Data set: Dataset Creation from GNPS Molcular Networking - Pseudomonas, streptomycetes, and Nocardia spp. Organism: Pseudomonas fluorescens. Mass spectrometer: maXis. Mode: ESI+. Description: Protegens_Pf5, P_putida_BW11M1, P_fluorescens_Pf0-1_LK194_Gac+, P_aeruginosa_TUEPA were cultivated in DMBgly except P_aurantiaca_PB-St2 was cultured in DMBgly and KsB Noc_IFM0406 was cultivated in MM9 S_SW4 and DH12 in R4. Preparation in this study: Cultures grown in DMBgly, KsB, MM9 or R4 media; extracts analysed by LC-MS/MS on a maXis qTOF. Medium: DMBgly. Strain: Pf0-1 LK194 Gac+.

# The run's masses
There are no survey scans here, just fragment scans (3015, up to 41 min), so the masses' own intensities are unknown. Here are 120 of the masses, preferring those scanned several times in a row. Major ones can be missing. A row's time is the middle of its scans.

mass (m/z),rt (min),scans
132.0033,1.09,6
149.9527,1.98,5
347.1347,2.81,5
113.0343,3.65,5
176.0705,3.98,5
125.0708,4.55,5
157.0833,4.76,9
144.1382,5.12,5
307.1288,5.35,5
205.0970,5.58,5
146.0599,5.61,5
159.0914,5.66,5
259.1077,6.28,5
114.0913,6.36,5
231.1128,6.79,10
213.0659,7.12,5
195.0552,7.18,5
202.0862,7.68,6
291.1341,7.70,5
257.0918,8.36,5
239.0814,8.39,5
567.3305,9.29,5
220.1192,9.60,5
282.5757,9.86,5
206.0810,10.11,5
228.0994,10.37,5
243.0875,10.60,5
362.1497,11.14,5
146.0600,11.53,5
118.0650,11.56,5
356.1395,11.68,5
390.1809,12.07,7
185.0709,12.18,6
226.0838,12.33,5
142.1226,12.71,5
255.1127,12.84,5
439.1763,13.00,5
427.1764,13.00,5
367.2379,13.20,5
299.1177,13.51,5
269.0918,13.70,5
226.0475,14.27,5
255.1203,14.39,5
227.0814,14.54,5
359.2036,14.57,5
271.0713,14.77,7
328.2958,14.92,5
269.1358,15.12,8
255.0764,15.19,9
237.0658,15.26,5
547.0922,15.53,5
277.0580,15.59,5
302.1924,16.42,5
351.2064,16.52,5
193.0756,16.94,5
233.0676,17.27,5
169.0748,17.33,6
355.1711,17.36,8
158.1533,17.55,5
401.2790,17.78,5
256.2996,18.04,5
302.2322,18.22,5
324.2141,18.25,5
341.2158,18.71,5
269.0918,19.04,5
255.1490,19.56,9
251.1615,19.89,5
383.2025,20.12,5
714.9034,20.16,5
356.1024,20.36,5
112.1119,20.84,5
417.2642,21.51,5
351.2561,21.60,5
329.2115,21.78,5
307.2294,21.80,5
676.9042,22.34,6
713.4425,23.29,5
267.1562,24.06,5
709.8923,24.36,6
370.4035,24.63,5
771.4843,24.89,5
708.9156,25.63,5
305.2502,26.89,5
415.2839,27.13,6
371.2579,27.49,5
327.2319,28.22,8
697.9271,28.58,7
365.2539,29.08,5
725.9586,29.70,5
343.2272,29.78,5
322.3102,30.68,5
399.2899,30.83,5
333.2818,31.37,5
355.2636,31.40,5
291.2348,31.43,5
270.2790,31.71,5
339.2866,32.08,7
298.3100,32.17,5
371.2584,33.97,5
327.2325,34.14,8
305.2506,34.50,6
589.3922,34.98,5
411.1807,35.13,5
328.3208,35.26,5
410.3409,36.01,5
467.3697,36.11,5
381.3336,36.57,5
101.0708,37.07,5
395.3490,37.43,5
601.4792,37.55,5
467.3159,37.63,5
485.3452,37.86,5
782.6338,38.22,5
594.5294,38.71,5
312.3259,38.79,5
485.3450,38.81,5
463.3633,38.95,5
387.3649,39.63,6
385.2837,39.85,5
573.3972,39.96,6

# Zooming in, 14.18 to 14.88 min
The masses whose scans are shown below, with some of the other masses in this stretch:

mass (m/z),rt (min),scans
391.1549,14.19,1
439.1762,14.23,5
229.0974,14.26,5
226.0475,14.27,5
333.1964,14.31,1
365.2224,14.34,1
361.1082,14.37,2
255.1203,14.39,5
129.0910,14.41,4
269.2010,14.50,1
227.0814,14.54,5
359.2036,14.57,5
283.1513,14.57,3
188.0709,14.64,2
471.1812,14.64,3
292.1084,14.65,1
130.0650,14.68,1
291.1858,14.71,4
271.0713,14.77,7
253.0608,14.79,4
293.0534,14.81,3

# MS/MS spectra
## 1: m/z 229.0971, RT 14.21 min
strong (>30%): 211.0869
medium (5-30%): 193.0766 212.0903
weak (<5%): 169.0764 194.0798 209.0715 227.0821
Composition C13H13N2O2+; not identified further.
Assigned peaks: 211.0869: C13H11N2O+ (H2O lost) | 193.0766: C13H9N2+ (2 H2O lost)

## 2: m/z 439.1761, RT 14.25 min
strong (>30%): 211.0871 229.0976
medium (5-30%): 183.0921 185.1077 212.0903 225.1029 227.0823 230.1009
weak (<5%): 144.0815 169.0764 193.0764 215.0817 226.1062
Likely formula C26H22N4O3 ([M+H]+, ion C26H23N4O3+).
Assigned peaks: 229.0976: C13H13N2O2+ | 227.0823: C13H11N2O2+ | 225.1029: C14H13N2O+ | 211.0871: C13H11N2O+ | 185.1077: C12H13N2+ | 183.0921: C12H11N2+

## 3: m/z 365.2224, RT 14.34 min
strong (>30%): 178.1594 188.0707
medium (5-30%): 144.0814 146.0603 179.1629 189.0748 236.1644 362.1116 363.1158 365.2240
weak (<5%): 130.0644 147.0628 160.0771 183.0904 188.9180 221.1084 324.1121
Composition C23H29N2O2+; not identified further.
Assigned peaks: 365.2240: precursor | 236.1644: C14H22NO2+ | 188.0707: C11H10NO2+ | 178.1594: C12H20N+ | 146.0603: C9H8NO+ | 144.0814: C10H10N+

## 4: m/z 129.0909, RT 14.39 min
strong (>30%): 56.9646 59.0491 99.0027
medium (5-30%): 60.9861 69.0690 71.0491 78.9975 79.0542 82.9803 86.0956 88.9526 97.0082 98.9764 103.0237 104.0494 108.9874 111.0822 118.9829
Losses from the precursor: C2H4O2 to 69.0690. By mass alone: 59.0491 C3H7O+.

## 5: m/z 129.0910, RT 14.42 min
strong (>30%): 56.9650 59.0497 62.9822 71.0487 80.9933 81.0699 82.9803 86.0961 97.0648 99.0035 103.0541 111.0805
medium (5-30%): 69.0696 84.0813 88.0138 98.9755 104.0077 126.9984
Losses from the precursor: H2O to 111.0805, CH4O to 97.0648, C2H4O2 to 69.0696. By mass alone: 84.0813 C5H10N+, 81.0699 C6H9+, 69.0696 C5H9+, 59.0497 C3H7O+.

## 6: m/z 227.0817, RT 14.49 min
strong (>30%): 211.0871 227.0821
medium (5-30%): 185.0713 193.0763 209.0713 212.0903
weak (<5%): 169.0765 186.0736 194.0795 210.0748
Composition C13H11N2O2+; not identified further.

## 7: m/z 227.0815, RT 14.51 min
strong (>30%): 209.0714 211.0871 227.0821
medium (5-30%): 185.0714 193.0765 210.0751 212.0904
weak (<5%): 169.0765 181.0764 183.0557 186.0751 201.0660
Likely formula C13H10N2O2 ([M+H]+, ion C13H11N2O2+).

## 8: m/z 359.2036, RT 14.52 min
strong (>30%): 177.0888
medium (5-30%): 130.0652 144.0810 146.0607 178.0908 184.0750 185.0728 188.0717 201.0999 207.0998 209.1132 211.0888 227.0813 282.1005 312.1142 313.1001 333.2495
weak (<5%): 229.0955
Composition C14H27N6O5+; not identified further. This scan alone may not settle the call.
Assigned peaks: 209.1132: C7H17N2O5+ | 207.0998: C10H13N3O2+• | 188.0717: C11H10NO2+ | 177.0888: C7H9N6+ | 146.0607: C9H8NO+ | 144.0810: C10H10N+ | 130.0652: C9H8N+

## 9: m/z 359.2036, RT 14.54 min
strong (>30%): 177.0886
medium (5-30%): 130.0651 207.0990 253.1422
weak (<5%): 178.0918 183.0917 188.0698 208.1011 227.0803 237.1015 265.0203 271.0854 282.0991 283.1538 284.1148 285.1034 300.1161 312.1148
Composition C14H27N6O5+; not identified further. Likely class: Organonitrogen compounds. This scan alone may not settle the call.
Assigned peaks: 207.0990: C7H15N2O5+ | 177.0886: C7H9N6+ | 130.0651: C9H8N+

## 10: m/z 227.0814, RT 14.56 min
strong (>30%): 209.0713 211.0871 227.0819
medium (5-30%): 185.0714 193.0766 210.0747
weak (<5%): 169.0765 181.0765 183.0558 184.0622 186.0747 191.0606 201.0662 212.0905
Composition C13H11N2O2+; not identified further.
Assigned peaks: 227.0819: precursor | 209.0713: C13H9N2O+ (H2O lost) | 201.0662: C11H9N2O2+ (C2H2 lost) | 185.0714: C11H9N2O+ (C2H2O lost) | 183.0558: C11H7N2O+ (C2H4O lost)

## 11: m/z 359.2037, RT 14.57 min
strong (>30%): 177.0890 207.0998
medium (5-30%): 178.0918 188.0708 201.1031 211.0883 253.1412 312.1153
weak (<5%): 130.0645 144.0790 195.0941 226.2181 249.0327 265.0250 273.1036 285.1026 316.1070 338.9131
Composition C14H27N6O5+; not identified further. This scan alone may not settle the call.
Assigned peaks: 253.1412: C10H17N6O2+ | 207.0998: C10H13N3O2+• | 201.1031: C12H13N2O+ | 188.0708: C11H10NO2+ | 177.0890: C7H9N6+

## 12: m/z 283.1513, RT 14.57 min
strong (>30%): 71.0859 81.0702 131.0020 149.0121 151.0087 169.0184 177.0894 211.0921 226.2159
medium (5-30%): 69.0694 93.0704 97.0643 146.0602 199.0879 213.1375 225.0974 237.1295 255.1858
By mass alone: 93.0704 C7H9+, 81.0702 C6H9+, 71.0859 C5H11+, 69.0694 C5H9+.

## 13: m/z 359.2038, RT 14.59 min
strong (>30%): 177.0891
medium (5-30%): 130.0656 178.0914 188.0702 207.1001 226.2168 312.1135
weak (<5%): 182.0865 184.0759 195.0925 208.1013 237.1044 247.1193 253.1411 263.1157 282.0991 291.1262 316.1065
Composition C14H27N6O5+; not identified further. This scan alone may not settle the call.
Assigned peaks: 253.1411: C10H17N6O2+ | 247.1193: C12H15N4O2+ | 207.1001: C10H13N3O2+• | 188.0702: C11H10NO2+ | 177.0891: C7H9N6+ | 130.0656: C9H8N+

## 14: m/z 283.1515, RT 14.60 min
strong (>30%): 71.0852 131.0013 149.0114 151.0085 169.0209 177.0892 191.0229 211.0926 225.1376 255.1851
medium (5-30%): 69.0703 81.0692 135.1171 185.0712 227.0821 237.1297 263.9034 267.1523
By mass alone: 81.0692 C6H9+, 71.0852 C5H11+, 69.0703 C5H9+.

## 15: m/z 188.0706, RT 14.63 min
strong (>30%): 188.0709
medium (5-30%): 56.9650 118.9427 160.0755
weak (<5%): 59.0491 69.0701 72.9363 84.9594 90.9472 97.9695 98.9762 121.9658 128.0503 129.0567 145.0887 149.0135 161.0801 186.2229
Composition C11H10NO2+; not identified further.

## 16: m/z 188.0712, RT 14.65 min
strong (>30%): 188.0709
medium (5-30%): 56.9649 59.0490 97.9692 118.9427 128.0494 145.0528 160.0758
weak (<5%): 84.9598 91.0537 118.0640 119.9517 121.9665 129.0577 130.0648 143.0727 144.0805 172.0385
Composition C11H10NO2+; not identified further. This scan alone may not settle the call.

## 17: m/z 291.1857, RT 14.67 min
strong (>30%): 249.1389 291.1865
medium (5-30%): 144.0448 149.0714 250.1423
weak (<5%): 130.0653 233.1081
Best ion formula, uncertain: C20H23N2+.
Assigned peaks: 291.1865: precursor | 249.1389: C17H17N2+ (C3H6 lost)

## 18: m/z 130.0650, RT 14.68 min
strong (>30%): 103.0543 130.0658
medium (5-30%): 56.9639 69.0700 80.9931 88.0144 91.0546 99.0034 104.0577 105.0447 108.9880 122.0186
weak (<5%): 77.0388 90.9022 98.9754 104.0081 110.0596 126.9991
Composition C9H8N+; not identified further.

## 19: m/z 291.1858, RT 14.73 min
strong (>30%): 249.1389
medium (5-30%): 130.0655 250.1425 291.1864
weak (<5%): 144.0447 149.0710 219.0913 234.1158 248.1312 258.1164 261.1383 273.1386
Best ion formula, uncertain: C20H23N2+.
Assigned peaks: 291.1864: precursor | 249.1389: C17H17N2+ (C3H6 lost) | 130.0655: C9H8N+

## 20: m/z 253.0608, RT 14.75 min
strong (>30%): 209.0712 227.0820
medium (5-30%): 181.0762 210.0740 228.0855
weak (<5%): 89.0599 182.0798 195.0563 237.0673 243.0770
Composition C14H9N2O3+; not identified further. This ion alone may not settle the call. Some main peaks are unassigned, so the spectrum may be mixed.

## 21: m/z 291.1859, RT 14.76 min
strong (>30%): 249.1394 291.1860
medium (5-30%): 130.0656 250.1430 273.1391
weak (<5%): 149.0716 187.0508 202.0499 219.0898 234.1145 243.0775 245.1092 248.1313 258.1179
Best ion formula, uncertain: C20H23N2+.
Assigned peaks: 291.1860: precursor | 249.1394: C17H17N2+ (C3H6 lost) | 130.0656: C9H8N+

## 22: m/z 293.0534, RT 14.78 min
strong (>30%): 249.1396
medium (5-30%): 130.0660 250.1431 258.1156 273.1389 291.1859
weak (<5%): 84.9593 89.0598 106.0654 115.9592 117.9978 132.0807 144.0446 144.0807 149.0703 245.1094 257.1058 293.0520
Composition C14H10N2NaO4+; not identified further. This ion alone may not settle the call. Some main peaks are unassigned, so the spectrum may be mixed.

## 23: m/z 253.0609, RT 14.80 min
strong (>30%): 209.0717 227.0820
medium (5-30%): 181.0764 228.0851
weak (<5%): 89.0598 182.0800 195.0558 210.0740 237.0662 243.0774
Composition C14H9N2O3+; not identified further. This ion alone may not settle the call. Some main peaks are unassigned, so the spectrum may be mixed.

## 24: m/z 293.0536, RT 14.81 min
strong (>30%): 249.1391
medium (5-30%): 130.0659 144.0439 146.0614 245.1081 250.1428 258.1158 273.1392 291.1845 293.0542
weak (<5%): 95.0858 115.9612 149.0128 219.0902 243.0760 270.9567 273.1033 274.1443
Composition C14H10N2NaO4+; not identified further. This ion alone may not settle the call. Some main peaks are unassigned, so the spectrum may be mixed.

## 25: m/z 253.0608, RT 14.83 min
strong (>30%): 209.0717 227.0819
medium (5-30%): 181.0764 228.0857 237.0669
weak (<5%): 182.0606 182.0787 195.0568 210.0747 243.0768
Composition C14H9N2O3+; not identified further. This ion alone may not settle the call. Some main peaks are unassigned, so the spectrum may be mixed.

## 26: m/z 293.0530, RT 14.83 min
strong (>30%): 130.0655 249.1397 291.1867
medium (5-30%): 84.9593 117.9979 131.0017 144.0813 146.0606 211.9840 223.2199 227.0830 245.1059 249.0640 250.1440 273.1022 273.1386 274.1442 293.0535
Composition C14H10N2NaO4+; not identified further. This ion alone may not settle the call. Some main peaks are unassigned, so the spectrum may be mixed.

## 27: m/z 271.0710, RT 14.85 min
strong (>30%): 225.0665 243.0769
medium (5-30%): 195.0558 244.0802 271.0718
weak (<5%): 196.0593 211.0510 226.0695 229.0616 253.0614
Likely formula C14H10N2O4 ([M+H]+, ion C14H11N2O4+). Likely class: Harmala alkaloids.
Assigned peaks: 271.0718: precursor | 243.0769: C13H11N2O3+ (CO lost) | 225.0665: C13H9N2O2+ (CH2O2 lost) | 195.0558: C12H7N2O+ (C2H4O3 lost)
Chance of each structure for C14H10N2O4 [M+H]+: O=C(O)c1cc2c([nH]c3ccccc32)c(C(=O)CO)n1 (in silico) 9% | COC(=O)c1cc2c([nH]c3ccccc32)c(C(=O)O)n1 6% | 1-methoxycarbonyl-9H-pyrido[3,4-b]indole-3-carboxylic acid, COC(=O)c1nc(C(=O)O)cc2c1[nH]c1ccccc12 3% | something else 82%

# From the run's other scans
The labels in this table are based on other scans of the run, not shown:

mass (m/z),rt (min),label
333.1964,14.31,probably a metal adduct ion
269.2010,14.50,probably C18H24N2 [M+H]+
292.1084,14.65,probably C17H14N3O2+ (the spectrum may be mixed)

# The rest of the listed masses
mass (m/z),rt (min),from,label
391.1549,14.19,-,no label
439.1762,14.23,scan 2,probably C26H22N4O3 [M+H]+
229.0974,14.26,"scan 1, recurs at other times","C13H13N2O2+ (perhaps background, or a peak's tail)"
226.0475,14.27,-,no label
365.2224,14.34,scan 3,C23H29N2O2+
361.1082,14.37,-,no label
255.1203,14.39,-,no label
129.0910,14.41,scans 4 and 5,no label
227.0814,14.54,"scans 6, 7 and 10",probably C13H10N2O2 [M+H]+
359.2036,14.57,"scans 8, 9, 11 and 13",probably C14H27N6O5+
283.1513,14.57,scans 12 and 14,no label
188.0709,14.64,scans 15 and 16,probably C11H10NO2+
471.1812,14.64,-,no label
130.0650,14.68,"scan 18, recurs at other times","probably C9H8N+ (perhaps background, or a peak's tail)"
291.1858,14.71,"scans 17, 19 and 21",tentatively C20H23N2+
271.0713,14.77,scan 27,probably C14H10N2O4 [M+H]+
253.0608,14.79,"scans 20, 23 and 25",probably C14H9N2O3+ (the spectrum may be mixed)
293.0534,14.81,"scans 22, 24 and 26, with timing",probably [M+Na]+ of the molecule that gives 271.0713 (C14H10N2O4)

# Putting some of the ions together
- At 14.77 min, 2 masses probably come from one molecule, C14H10N2O4: 271.0713 [M+H]+ and 293.0534 [M+Na]+.